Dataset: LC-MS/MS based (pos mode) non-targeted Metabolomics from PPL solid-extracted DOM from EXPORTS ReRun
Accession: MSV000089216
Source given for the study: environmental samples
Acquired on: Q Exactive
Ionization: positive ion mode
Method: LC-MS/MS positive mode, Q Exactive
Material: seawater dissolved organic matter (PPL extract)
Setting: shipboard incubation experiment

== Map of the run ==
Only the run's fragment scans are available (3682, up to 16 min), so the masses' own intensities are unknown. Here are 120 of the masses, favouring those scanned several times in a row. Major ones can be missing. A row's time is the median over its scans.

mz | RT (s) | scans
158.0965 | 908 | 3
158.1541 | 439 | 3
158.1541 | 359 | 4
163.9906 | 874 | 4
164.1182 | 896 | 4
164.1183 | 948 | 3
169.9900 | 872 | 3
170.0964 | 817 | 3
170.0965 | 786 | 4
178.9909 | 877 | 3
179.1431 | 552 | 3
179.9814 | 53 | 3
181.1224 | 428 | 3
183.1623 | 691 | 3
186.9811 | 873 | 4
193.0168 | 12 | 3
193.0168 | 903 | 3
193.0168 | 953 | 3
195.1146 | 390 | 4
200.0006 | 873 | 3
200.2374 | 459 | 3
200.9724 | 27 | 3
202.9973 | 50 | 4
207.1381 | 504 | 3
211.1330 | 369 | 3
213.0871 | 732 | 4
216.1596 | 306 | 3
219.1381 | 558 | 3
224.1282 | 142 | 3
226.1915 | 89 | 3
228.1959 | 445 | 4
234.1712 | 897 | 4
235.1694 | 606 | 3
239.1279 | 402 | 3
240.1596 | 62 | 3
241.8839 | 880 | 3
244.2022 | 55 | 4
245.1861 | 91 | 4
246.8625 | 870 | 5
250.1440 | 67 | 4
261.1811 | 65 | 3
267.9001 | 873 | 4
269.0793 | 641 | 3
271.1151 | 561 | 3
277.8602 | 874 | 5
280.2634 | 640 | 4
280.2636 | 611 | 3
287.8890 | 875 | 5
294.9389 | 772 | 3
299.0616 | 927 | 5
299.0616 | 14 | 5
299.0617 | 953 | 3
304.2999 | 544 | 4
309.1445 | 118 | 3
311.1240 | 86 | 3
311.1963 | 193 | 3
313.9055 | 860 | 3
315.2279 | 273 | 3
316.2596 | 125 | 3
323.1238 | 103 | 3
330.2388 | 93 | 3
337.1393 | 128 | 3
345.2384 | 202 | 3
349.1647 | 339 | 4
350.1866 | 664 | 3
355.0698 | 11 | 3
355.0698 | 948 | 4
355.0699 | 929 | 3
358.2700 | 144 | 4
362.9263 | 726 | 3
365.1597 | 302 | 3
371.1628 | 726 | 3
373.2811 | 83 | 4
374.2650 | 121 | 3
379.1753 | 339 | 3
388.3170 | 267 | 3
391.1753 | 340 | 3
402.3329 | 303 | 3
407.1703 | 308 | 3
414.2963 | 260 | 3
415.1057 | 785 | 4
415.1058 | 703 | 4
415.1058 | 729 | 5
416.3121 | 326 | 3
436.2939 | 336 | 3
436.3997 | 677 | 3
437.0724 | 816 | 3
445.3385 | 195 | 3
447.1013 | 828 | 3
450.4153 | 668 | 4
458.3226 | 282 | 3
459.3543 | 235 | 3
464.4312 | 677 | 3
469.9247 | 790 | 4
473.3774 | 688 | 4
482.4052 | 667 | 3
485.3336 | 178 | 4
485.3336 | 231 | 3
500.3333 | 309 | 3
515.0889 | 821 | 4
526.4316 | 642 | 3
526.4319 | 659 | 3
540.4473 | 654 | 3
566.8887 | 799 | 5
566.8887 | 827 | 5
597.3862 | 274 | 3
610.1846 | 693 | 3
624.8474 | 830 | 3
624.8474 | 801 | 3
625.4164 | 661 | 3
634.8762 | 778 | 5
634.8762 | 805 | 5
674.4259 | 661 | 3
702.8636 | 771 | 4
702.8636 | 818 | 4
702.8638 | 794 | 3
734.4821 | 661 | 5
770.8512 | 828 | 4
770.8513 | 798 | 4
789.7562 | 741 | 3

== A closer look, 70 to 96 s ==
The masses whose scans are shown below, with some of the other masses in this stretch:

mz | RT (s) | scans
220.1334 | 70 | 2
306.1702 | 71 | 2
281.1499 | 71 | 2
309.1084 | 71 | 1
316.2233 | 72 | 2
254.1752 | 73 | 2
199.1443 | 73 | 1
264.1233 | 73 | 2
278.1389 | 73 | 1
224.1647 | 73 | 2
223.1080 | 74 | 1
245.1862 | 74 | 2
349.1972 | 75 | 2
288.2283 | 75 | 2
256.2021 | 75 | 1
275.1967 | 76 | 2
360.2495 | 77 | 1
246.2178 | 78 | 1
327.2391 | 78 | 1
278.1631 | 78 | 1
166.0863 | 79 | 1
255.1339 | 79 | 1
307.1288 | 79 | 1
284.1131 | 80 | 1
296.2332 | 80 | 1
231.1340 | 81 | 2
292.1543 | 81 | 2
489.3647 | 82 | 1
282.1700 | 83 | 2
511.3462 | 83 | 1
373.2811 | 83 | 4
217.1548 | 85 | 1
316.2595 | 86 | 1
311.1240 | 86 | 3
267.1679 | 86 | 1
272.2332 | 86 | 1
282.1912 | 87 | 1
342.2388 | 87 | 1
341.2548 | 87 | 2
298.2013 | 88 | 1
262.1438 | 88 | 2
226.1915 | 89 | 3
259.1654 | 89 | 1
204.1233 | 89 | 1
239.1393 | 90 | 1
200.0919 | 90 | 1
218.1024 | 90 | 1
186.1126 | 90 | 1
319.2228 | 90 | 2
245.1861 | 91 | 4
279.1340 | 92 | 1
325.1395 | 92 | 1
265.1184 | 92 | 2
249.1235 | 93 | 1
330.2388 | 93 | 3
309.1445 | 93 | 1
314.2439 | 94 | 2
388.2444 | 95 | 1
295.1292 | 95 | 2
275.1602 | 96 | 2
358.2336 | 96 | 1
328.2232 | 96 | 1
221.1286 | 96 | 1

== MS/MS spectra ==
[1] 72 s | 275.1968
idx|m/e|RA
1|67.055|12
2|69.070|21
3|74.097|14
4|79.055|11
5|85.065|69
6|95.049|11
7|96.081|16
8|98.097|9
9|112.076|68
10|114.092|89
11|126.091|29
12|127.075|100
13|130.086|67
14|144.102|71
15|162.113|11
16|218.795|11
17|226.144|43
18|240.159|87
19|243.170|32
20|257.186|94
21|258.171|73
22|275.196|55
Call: Ion C13H27N2O4+, likely [M+H]+ of C13H26N2O4; structure open.
Assigned peaks: 67.055 = C5H7+ | 69.070 = C5H9+ | 74.097 = C4H12N+ | 79.055 = C6H7+ | 85.065 = C5H9O+ | 95.049 = C6H7O+ | 96.081 = C6H10N+ | 98.097 = C6H12N+ | 112.076 = C6H10NO+ | 114.092 = C6H12NO+ | 126.091 = C7H12NO+ | 127.075 = C7H11O2+ | 130.086 = C6H12NO2+ | 144.102 = C7H14NO2+ | 162.113 = C7H16NO3+ | 226.144 = C12H20NO3+ | 240.159 = C13H22NO3+ loss of H2O + NH3 | 243.170 = C12H23N2O3+ loss of CH4O | 257.186 = C13H25N2O3+ loss of H2O | 258.171 = C13H24NO4+ loss of NH3 | 275.196 = precursor

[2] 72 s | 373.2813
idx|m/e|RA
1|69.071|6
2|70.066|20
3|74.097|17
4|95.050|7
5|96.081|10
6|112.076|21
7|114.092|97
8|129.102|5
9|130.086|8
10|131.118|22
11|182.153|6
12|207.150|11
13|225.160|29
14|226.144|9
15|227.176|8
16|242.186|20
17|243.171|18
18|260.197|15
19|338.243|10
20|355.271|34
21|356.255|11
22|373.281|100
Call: Ion C18H37N4O4+, likely [M+H]+ of C18H36N4O4; structure open.
Assigned peaks: 69.071 = C5H9+ | 70.066 = C4H8N+ | 74.097 = C4H12N+ | 95.050 = C6H7O+ | 96.081 = C6H10N+ | 112.076 = C6H10NO+ | 114.092 = C6H12NO+ | 129.102 = C6H13N2O+ | 130.086 = C6H12NO2+ | 131.118 = C6H15N2O+ | 225.160 = C12H21N2O2+ | 226.144 = C12H20NO3+ | 227.176 = C12H23N2O2+ | 242.186 = C12H24N3O2+ | 243.171 = C12H23N2O3+ | 260.197 = C12H26N3O3+ | 355.271 = C18H35N4O3+ loss of H2O | 356.255 = C18H34N3O4+ loss of NH3 | 373.281 = precursor

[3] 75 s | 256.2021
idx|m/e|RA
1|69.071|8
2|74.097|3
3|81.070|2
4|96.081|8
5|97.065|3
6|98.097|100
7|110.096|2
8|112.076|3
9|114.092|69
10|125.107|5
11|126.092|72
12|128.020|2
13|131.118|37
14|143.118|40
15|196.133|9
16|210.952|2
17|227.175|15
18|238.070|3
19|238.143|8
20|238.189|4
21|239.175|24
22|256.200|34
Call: Ion formula C13H26N3O2+; adduct and structure open.
Assigned peaks: 69.071 = C5H9+ | 96.081 = C6H10N+ | 98.097 = C6H12N+ | 114.092 = C6H12NO+ | 125.107 = C7H13N2+ | 126.092 = C7H12NO+ | 131.118 = C6H15N2O+ | 143.118 = C7H15N2O+ | 239.175 = C13H23N2O2+ loss of NH3 | 256.200 = precursor

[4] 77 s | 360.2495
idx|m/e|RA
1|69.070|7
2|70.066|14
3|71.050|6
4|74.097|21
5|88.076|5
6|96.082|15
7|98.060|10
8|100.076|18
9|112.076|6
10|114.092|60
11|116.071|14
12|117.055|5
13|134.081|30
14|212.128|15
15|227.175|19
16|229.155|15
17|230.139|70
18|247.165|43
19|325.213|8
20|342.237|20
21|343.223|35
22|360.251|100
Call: Ion C17H34N3O5+, likely [M+H]+ of C17H33N3O5; structure open.
Assigned peaks: 69.070 = C5H9+ | 70.066 = C4H8N+ | 71.050 = C4H7O+ | 74.097 = C4H12N+ | 88.076 = C4H10NO+ | 96.082 = C6H10N+ | 98.060 = C5H8NO+ | 100.076 = C5H10NO+ | 112.076 = C6H10NO+ | 114.092 = C6H12NO+ | 116.071 = C5H10NO2+ | 117.055 = C5H9O3+ | 134.081 = C5H12NO3+ | 212.128 = C11H18NO3+ | 227.175 = C12H23N2O2+ | 229.155 = C11H21N2O3+ | 230.139 = C11H20NO4+ | 247.165 = C11H23N2O4+ | 325.213 = C17H29N2O4+ loss of H2O + NH3 | 360.251 = precursor

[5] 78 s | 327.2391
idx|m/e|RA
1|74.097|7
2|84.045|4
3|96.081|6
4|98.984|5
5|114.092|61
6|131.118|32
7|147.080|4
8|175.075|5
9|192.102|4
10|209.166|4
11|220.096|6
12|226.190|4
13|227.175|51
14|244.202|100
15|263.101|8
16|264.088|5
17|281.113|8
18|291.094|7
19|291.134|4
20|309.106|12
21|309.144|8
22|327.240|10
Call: By mass alone: 131.118 C6H15N2O+, 114.092 C6H12NO+, 96.081 C6H10N+, 74.097 C4H12N+.

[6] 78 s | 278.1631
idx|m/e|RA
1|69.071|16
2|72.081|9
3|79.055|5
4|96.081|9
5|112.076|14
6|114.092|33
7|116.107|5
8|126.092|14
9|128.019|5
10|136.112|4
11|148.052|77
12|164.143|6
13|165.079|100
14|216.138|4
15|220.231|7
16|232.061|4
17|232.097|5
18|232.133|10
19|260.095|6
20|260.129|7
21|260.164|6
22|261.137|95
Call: Losses from the precursor: NH3 to 261.137. By mass alone: 126.092 C7H12NO+, 114.092 C6H12NO+, 112.076 C6H10NO+, 96.081 C6H10N+, 72.081 C4H10N+, 69.071 C5H9+.

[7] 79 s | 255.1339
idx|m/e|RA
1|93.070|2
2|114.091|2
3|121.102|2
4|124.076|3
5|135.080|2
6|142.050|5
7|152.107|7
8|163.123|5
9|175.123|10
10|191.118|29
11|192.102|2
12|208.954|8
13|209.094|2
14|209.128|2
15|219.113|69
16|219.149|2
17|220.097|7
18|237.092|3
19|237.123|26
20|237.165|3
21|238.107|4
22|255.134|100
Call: Ion formula C12H19N2O4+; adduct and structure open.
Assigned peaks: 142.050 = C6H8NO3+ | 152.107 = C9H14NO+ | 163.123 = C10H15N2+ loss of C2H4O4 | 175.123 = C11H15N2+ loss of CH4O4 | 191.118 = C11H15N2O+ loss of CH2O2 + H2O | 219.113 = C12H15N2O2+ loss of 2 H2O | 220.097 = C12H14NO3+ loss of H2O + NH3 | 237.123 = C12H17N2O3+ loss of H2O | 255.134 = precursor

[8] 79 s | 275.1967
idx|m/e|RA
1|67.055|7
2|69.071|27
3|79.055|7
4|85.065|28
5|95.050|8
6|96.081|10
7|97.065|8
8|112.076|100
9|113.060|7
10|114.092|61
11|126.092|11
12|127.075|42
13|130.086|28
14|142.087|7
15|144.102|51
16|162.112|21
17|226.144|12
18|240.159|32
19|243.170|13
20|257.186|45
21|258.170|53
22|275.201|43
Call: Ion C13H27N2O4+, likely [M+H]+ of C13H26N2O4; structure open.
Assigned peaks: 67.055 = C5H7+ | 69.071 = C5H9+ | 79.055 = C6H7+ | 85.065 = C5H9O+ | 95.050 = C6H7O+ | 96.081 = C6H10N+ | 97.065 = C6H9O+ | 112.076 = C6H10NO+ | 113.060 = C6H9O2+ | 114.092 = C6H12NO+ | 126.092 = C7H12NO+ | 127.075 = C7H11O2+ | 130.086 = C6H12NO2+ | 142.087 = C7H12NO2+ | 144.102 = C7H14NO2+ | 162.112 = C7H16NO3+ | 226.144 = C12H20NO3+ | 243.170 = C12H23N2O3+ loss of CH4O | 257.186 = C13H25N2O3+ loss of H2O | 258.170 = C13H24NO4+ loss of NH3 | 275.201 = precursor

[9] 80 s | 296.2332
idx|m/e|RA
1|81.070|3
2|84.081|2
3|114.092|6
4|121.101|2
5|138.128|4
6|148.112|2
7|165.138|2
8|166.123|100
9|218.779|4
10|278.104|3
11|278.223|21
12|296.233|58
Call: Ion formula C16H30N3O2+; adduct and structure open.
Assigned peaks: 114.092 = C6H12NO+ | 138.128 = C9H16N+ | 166.123 = C10H16NO+ | 278.223 = C16H28N3O+ loss of H2O | 296.233 = precursor

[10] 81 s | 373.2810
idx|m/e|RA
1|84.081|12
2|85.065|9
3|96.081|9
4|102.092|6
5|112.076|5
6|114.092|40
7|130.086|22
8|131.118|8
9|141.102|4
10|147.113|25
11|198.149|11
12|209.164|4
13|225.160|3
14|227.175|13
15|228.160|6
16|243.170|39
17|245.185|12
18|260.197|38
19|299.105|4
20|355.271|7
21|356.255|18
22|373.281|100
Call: Ion C18H37N4O4+, likely [M+H]+ of C18H36N4O4; structure open. Likely class: Carboxylic acids and derivatives.
Assigned peaks: 84.081 = C5H10N+ | 85.065 = C5H9O+ | 96.081 = C6H10N+ | 102.092 = C5H12NO+ | 112.076 = C6H10NO+ | 114.092 = C6H12NO+ | 130.086 = C6H12NO2+ | 131.118 = C6H15N2O+ | 141.102 = C7H13N2O+ | 147.113 = C6H15N2O2+ | 198.149 = C11H20NO2+ | 225.160 = C12H21N2O2+ | 227.175 = C12H23N2O2+ | 228.160 = C12H22NO3+ | 243.170 = C12H23N2O3+ | 260.197 = C12H26N3O3+ | 355.271 = C18H35N4O3+ loss of H2O | 356.255 = C18H34N3O4+ loss of NH3 | 373.281 = precursor

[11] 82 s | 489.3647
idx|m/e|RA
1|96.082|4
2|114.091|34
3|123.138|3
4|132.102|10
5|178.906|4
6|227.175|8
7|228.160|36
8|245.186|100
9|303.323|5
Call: Ion formula C24H49N4O6+; adduct and structure open.
Assigned peaks: 114.091 = C6H12NO+ | 132.102 = C6H14NO2+ | 228.160 = C12H22NO3+ | 245.186 = C12H25N2O3+

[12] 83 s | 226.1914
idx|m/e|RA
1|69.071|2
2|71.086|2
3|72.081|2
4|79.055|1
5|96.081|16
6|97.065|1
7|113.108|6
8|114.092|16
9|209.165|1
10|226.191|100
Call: Ion C12H24N3O+, likely [M+H]+ of C12H23N3O; structure open.
Assigned peaks: 69.071 = C5H9+ | 71.086 = C5H11+ | 72.081 = C4H10N+ | 96.081 = C6H10N+ | 97.065 = C6H9O+ | 113.108 = C6H13N2+ | 114.092 = C6H12NO+ | 209.165 = C12H21N2O+ loss of NH3 | 226.191 = precursor

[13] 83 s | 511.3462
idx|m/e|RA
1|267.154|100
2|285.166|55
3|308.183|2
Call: Ion formula C24H48N4NaO6+; adduct and structure open. Another ion of the same compound would help confirm this.

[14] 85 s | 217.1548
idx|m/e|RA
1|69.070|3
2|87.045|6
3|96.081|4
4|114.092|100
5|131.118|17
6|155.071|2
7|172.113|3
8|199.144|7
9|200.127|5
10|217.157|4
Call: Ion formula C10H21N2O3+; adduct and structure open.
Assigned peaks: 87.045 = C4H7O2+ | 96.081 = C6H10N+ | 114.092 = C6H12NO+ | 131.118 = C6H15N2O+ loss of C4H6O2 | 199.144 = C10H19N2O2+ loss of H2O | 217.157 = precursor

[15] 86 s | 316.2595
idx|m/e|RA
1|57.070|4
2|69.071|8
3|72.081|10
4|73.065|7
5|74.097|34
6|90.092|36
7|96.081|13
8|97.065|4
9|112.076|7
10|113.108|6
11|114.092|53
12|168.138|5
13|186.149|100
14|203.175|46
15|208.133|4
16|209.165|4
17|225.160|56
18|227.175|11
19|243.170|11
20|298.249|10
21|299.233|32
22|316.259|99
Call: Ion C16H34N3O3+; neutral C16H33N3O3, RDBE 2; structure open.
Assigned peaks: 69.071 = C5H9+ | 72.081 = C4H10N+ | 73.065 = C4H9O+ | 74.097 = C4H12N+ | 90.092 = C4H12NO+ | 96.081 = C6H10N+ | 112.076 = C6H10NO+ | 113.108 = C6H13N2+ | 114.092 = C6H12NO+ | 168.138 = C10H18NO+ | 186.149 = C10H20NO2+ | 203.175 = C10H23N2O2+ | 298.249 = C16H32N3O2+ loss of H2O | 316.259 = precursor

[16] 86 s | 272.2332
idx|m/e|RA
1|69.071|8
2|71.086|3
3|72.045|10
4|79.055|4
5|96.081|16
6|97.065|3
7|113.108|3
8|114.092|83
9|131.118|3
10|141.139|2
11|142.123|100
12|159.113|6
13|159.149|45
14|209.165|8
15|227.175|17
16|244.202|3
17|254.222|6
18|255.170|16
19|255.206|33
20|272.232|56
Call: Losses from the precursor: C2H7N to 227.175. By mass alone: 159.113 C7H15N2O2+, 142.123 C8H16NO+, 114.092 C6H12NO+, 96.081 C6H10N+, 72.045 C3H6NO+, 69.071 C5H9+.

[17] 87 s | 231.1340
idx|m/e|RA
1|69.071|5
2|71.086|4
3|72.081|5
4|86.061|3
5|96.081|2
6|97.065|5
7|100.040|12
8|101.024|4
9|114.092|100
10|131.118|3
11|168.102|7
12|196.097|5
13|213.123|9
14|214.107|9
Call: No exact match. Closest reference: a known compound, NCCCCNC(=O)CCC(=O)O ([M+H]+ 189.1234), shifted by +42.0106 (+C2H2O). Ion C10H19N2O4+, neutral C10H18N2O4. The scaffold is a hypothesis.
Assigned peaks: 72.081 = C4H10N+ | 97.065 = C6H9O+ | 100.040 = C4H6NO2+ | 101.024 = C4H5O3+ | 114.092 = C6H12NO+ | 168.102 = C9H14NO2+ loss of CH5NO2 | 196.097 = C10H14NO3+ loss of H2O + NH3

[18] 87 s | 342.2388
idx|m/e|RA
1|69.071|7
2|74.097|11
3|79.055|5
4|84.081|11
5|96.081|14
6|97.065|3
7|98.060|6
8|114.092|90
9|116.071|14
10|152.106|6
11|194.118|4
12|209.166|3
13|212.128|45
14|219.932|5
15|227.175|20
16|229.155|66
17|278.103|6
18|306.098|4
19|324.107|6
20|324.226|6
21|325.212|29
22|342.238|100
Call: Ion C17H32N3O4+, likely [M+H]+ of C17H31N3O4; structure open.
Assigned peaks: 69.071 = C5H9+ | 74.097 = C4H12N+ | 79.055 = C6H7+ | 84.081 = C5H10N+ | 96.081 = C6H10N+ | 98.060 = C5H8NO+ | 114.092 = C6H12NO+ | 116.071 = C5H10NO2+ | 194.118 = C11H16NO2+ | 212.128 = C11H18NO3+ | 227.175 = C12H23N2O2+ | 229.155 = C11H21N2O3+ | 342.238 = precursor

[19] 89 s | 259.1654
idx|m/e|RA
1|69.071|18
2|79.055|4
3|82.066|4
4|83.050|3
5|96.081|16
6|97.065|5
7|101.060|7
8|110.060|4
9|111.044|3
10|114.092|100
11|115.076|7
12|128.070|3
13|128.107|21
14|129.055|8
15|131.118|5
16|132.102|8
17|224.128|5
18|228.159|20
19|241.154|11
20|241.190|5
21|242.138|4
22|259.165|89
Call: Ion C12H23N2O4+, likely [M+H]+ of C12H22N2O4; structure open.
Assigned peaks: 69.071 = C5H9+ | 79.055 = C6H7+ | 82.066 = C5H8N+ | 96.081 = C6H10N+ | 97.065 = C6H9O+ | 101.060 = C5H9O2+ | 110.060 = C6H8NO+ | 114.092 = C6H12NO+ | 115.076 = C6H11O2+ | 128.107 = C7H14NO+ | 129.055 = C6H9O3+ | 131.118 = C6H15N2O+ | 132.102 = C6H14NO2+ | 259.165 = precursor
Candidates for C12H22N2O4 [M+H]+, with the chance of each: NC(=O)CCCCCNC(=O)CCCCC(=O)O (in silico) 0.15 | something else 0.85

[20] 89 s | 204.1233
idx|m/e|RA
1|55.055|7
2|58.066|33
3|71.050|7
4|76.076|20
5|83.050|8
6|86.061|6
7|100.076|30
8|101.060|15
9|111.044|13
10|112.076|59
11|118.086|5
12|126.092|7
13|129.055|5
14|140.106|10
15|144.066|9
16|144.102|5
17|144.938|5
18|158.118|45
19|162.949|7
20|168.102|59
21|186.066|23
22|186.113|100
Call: Ion formula C9H18NO4+; adduct and structure open.
Assigned peaks: 55.055 = C4H7+ | 58.066 = C3H8N+ | 71.050 = C4H7O+ | 76.076 = C3H10NO+ | 83.050 = C5H7O+ | 86.061 = C4H8NO+ | 100.076 = C5H10NO+ | 101.060 = C5H9O2+ | 111.044 = C6H7O2+ | 112.076 = C6H10NO+ loss of C3H8O3 | 118.086 = C5H12NO2+ loss of C4H6O2 | 126.092 = C7H12NO+ loss of C2H6O3 | 129.055 = C6H9O3+ loss of C3H9NO | 140.106 = C8H14NO+ loss of CH2O2 + H2O | 144.066 = C6H10NO3+ loss of C3H8O | 144.102 = C7H14NO2+ loss of C2H4O2 | 158.118 = C8H16NO2+ loss of CH2O2 | 168.102 = C9H14NO2+ loss of 2 H2O | 186.113 = C9H16NO3+ loss of H2O

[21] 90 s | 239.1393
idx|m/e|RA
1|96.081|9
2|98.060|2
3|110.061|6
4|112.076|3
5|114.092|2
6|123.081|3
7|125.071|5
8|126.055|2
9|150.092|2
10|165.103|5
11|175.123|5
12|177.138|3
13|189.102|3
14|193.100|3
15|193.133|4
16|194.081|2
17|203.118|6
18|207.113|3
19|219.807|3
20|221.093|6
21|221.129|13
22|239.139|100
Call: Ion formula probably C12H19N2O3+.
Assigned peaks: 96.081 = C6H10N+ | 98.060 = C5H8NO+ | 110.061 = C6H8NO+ | 112.076 = C6H10NO+ | 114.092 = C6H12NO+ | 123.081 = C8H11O+ | 125.071 = C6H9N2O+ | 126.055 = C6H8NO2+ | 150.092 = C9H12NO+ loss of C3H7NO2 | 165.103 = C9H13N2O+ loss of C3H6O2 | 175.123 = C11H15N2+ loss of CH2O2 + H2O | 189.102 = C11H13N2O+ | 193.133 = C11H17N2O+ loss of CH2O2 | 194.081 = C10H12NO3+ loss of C2H7N | 203.118 = C12H15N2O+ loss of 2 H2O | 207.113 = C11H15N2O2+ loss of CH4O | 221.129 = C12H17N2O2+ loss of H2O | 239.139 = precursor
Candidates for C12H18N2O3 [M+H]+, with the chance of each: Flutimide, CC(C)C=C1N=C(CC(C)C)C(=O)N(O)C1=O 0.10 | something else 0.90

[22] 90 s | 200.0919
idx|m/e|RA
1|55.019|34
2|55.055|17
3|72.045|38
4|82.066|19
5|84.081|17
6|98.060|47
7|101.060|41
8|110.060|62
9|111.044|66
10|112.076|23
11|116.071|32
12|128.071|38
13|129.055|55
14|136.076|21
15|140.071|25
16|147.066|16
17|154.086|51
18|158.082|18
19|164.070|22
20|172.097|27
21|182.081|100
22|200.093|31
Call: Ion formula C9H14NO4+; adduct and structure open.
Assigned peaks: 55.019 = C3H3O+ | 55.055 = C4H7+ | 72.045 = C3H6NO+ | 82.066 = C5H8N+ | 84.081 = C5H10N+ | 98.060 = C5H8NO+ | 101.060 = C5H9O2+ loss of C4H5NO2 | 110.060 = C6H8NO+ loss of C3H6O3 | 111.044 = C6H7O2+ loss of C3H7NO2 | 112.076 = C6H10NO+ loss of C3H4O3 | 116.071 = C5H10NO2+ loss of C4H4O2 | 128.071 = C6H10NO2+ loss of C3H4O2 | 129.055 = C6H9O3+ loss of C3H5NO | 136.076 = C8H10NO+ loss of CH2O2 + H2O | 140.071 = C7H10NO2+ loss of C2H4O2 | 147.066 = C6H11O4+ loss of C3H3N | 154.086 = C8H12NO2+ loss of CH2O2 | 158.082 = C7H12NO3+ loss of C2H2O | 164.070 = C9H10NO2+ loss of 2 H2O | 172.097 = C8H14NO3+ loss of CO | 182.081 = C9H12NO3+ loss of H2O | 200.093 = precursor

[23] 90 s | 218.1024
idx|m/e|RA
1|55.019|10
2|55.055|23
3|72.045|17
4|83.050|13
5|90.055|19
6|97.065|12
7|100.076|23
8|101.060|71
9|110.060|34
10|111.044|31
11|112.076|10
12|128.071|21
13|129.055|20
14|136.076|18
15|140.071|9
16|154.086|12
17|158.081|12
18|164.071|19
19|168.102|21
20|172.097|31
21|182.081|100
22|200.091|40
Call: Ion C9H16NO5+, likely [M+H]+ of C9H15NO5; structure open.
Assigned peaks: 55.019 = C3H3O+ | 55.055 = C4H7+ | 72.045 = C3H6NO+ | 83.050 = C5H7O+ | 90.055 = C3H8NO2+ | 97.065 = C6H9O+ | 100.076 = C5H10NO+ | 101.060 = C5H9O2+ | 110.060 = C6H8NO+ | 111.044 = C6H7O2+ | 112.076 = C6H10NO+ | 128.071 = C6H10NO2+ loss of C3H6O3 | 129.055 = C6H9O3+ loss of C3H7NO2 | 136.076 = C8H10NO+ | 140.071 = C7H10NO2+ loss of C2H6O3 | 154.086 = C8H12NO2+ loss of CH2O2 + H2O | 158.081 = C7H12NO3+ loss of C2H4O2 | 164.071 = C9H10NO2+ loss of 3 H2O | 172.097 = C8H14NO3+ loss of CH2O2 | 182.081 = C9H12NO3+ loss of 2 H2O

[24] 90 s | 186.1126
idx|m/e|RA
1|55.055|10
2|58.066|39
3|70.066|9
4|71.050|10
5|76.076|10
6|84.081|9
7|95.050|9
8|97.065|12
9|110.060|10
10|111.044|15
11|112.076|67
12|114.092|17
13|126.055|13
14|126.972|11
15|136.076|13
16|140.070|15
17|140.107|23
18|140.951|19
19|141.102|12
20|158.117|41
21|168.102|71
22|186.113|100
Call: Ion formula C9H16NO3+; adduct and structure open.
Assigned peaks: 55.055 = C4H7+ | 58.066 = C3H8N+ | 70.066 = C4H8N+ | 71.050 = C4H7O+ | 76.076 = C3H10NO+ | 84.081 = C5H10N+ | 95.050 = C6H7O+ loss of C3H9NO2 | 97.065 = C6H9O+ loss of C3H7NO2 | 110.060 = C6H8NO+ loss of C3H8O2 | 111.044 = C6H7O2+ loss of C3H9NO | 112.076 = C6H10NO+ loss of C3H6O2 | 114.092 = C6H12NO+ loss of C3H4O2 | 126.055 = C6H8NO2+ loss of C3H8O | 136.076 = C8H10NO+ | 140.070 = C7H10NO2+ loss of C2H6O | 140.107 = C8H14NO+ loss of CH2O2 | 158.117 = C8H16NO2+ loss of CO | 168.102 = C9H14NO2+ loss of H2O | 186.113 = precursor

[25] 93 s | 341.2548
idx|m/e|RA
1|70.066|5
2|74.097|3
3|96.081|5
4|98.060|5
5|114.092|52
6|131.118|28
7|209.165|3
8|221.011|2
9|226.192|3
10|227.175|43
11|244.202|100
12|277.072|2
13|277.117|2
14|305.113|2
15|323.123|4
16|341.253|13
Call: Ion C17H33N4O3+, likely [M+H]+ of C17H32N4O3; structure open.
Assigned peaks: 70.066 = C4H8N+ | 96.081 = C6H10N+ | 98.060 = C5H8NO+ | 114.092 = C6H12NO+ | 131.118 = C6H15N2O+ | 227.175 = C12H23N2O2+ | 244.202 = C12H26N3O2+ loss of C5H7NO | 341.253 = precursor

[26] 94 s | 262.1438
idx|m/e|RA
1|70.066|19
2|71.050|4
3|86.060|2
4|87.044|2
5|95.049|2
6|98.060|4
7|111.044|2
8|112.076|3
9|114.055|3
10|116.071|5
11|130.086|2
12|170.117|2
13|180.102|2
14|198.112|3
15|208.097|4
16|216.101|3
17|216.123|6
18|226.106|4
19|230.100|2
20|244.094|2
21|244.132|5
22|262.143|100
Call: Ion formula C15H20NO3+; adduct and structure open.
Assigned peaks: 70.066 = C4H8N+ | 71.050 = C4H7O+ | 86.060 = C4H8NO+ | 87.044 = C4H7O2+ | 95.049 = C6H7O+ | 98.060 = C5H8NO+ | 111.044 = C6H7O2+ | 112.076 = C6H10NO+ | 114.055 = C5H8NO2+ | 116.071 = C5H10NO2+ | 130.086 = C6H12NO2+ | 180.102 = C10H14NO2+ loss of C5H6O | 208.097 = C11H14NO3+ loss of C4H6 | 262.143 = precursor

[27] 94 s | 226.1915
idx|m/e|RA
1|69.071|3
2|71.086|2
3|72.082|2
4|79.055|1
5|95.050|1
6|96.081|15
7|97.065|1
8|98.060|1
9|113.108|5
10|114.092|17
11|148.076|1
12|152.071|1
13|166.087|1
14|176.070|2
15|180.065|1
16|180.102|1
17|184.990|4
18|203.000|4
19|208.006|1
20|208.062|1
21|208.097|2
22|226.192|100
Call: Ion C12H24N3O+, likely [M+H]+ of C12H23N3O; structure open.
Assigned peaks: 69.071 = C5H9+ | 71.086 = C5H11+ | 72.082 = C4H10N+ | 79.055 = C6H7+ | 95.050 = C6H7O+ | 96.081 = C6H10N+ | 97.065 = C6H9O+ | 98.060 = C5H8NO+ | 113.108 = C6H13N2+ | 114.092 = C6H12NO+ | 226.192 = precursor

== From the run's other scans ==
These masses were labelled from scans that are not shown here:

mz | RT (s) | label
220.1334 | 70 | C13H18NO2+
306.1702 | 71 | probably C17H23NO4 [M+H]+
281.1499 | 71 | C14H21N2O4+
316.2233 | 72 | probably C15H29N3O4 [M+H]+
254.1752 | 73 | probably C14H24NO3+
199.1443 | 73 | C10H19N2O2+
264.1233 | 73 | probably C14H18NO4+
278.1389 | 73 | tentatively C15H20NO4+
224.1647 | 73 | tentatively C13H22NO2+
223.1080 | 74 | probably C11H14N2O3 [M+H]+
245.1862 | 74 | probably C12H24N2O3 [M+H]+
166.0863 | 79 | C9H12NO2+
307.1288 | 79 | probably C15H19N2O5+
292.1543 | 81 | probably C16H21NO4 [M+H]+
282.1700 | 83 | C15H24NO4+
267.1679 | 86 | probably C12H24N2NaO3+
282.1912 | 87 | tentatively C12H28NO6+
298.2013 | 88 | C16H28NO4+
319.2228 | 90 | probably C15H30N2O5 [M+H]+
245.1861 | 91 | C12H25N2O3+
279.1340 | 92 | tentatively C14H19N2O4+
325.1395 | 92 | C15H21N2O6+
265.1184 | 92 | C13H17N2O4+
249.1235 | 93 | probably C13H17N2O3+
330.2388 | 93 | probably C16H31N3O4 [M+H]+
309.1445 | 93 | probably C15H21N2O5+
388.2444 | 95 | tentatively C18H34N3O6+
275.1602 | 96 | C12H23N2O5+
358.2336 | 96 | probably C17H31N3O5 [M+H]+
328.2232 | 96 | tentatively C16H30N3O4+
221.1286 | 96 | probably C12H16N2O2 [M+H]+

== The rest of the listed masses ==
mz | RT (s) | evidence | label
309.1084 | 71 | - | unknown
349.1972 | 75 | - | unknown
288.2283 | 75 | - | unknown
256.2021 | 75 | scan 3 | C13H26N3O2+
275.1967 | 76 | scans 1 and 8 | probably C13H26N2O4 [M+H]+
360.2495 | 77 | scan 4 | probably C17H33N3O5 [M+H]+
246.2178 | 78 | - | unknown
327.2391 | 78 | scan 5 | unknown
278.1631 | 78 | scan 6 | unknown
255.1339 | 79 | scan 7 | C12H19N2O4+
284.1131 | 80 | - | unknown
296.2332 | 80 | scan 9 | C16H30N3O2+
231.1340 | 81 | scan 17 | probably C10H18N2O4 [M+H]+
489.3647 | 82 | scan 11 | C24H49N4O6+
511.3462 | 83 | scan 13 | probably C24H48N4NaO6+
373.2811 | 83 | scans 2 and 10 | probably C18H36N4O4 [M+H]+
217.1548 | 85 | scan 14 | C10H21N2O3+
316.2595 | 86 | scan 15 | C16H34N3O3+
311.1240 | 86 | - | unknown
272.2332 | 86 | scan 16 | unknown
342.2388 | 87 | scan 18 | probably C17H31N3O4 [M+H]+
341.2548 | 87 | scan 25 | probably C17H32N4O3 [M+H]+
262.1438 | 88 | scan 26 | C15H20NO3+
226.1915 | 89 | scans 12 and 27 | probably C12H23N3O [M+H]+
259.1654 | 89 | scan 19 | probably C12H22N2O4 [M+H]+
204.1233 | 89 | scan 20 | C9H18NO4+
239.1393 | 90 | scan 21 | tentatively C12H19N2O3+
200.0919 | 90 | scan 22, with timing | probably [M+H-H2O]+ of the molecule that gives 218.1024 (C9H15NO5)
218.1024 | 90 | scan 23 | probably C9H15NO5 [M+H]+
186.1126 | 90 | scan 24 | C9H16NO3+
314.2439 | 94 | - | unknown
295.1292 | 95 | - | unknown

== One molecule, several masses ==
- At 90 s, 2 masses probably come from one molecule, C9H15NO5: 218.1024 [M+H]+ and 200.0919 [M+H-H2O]+.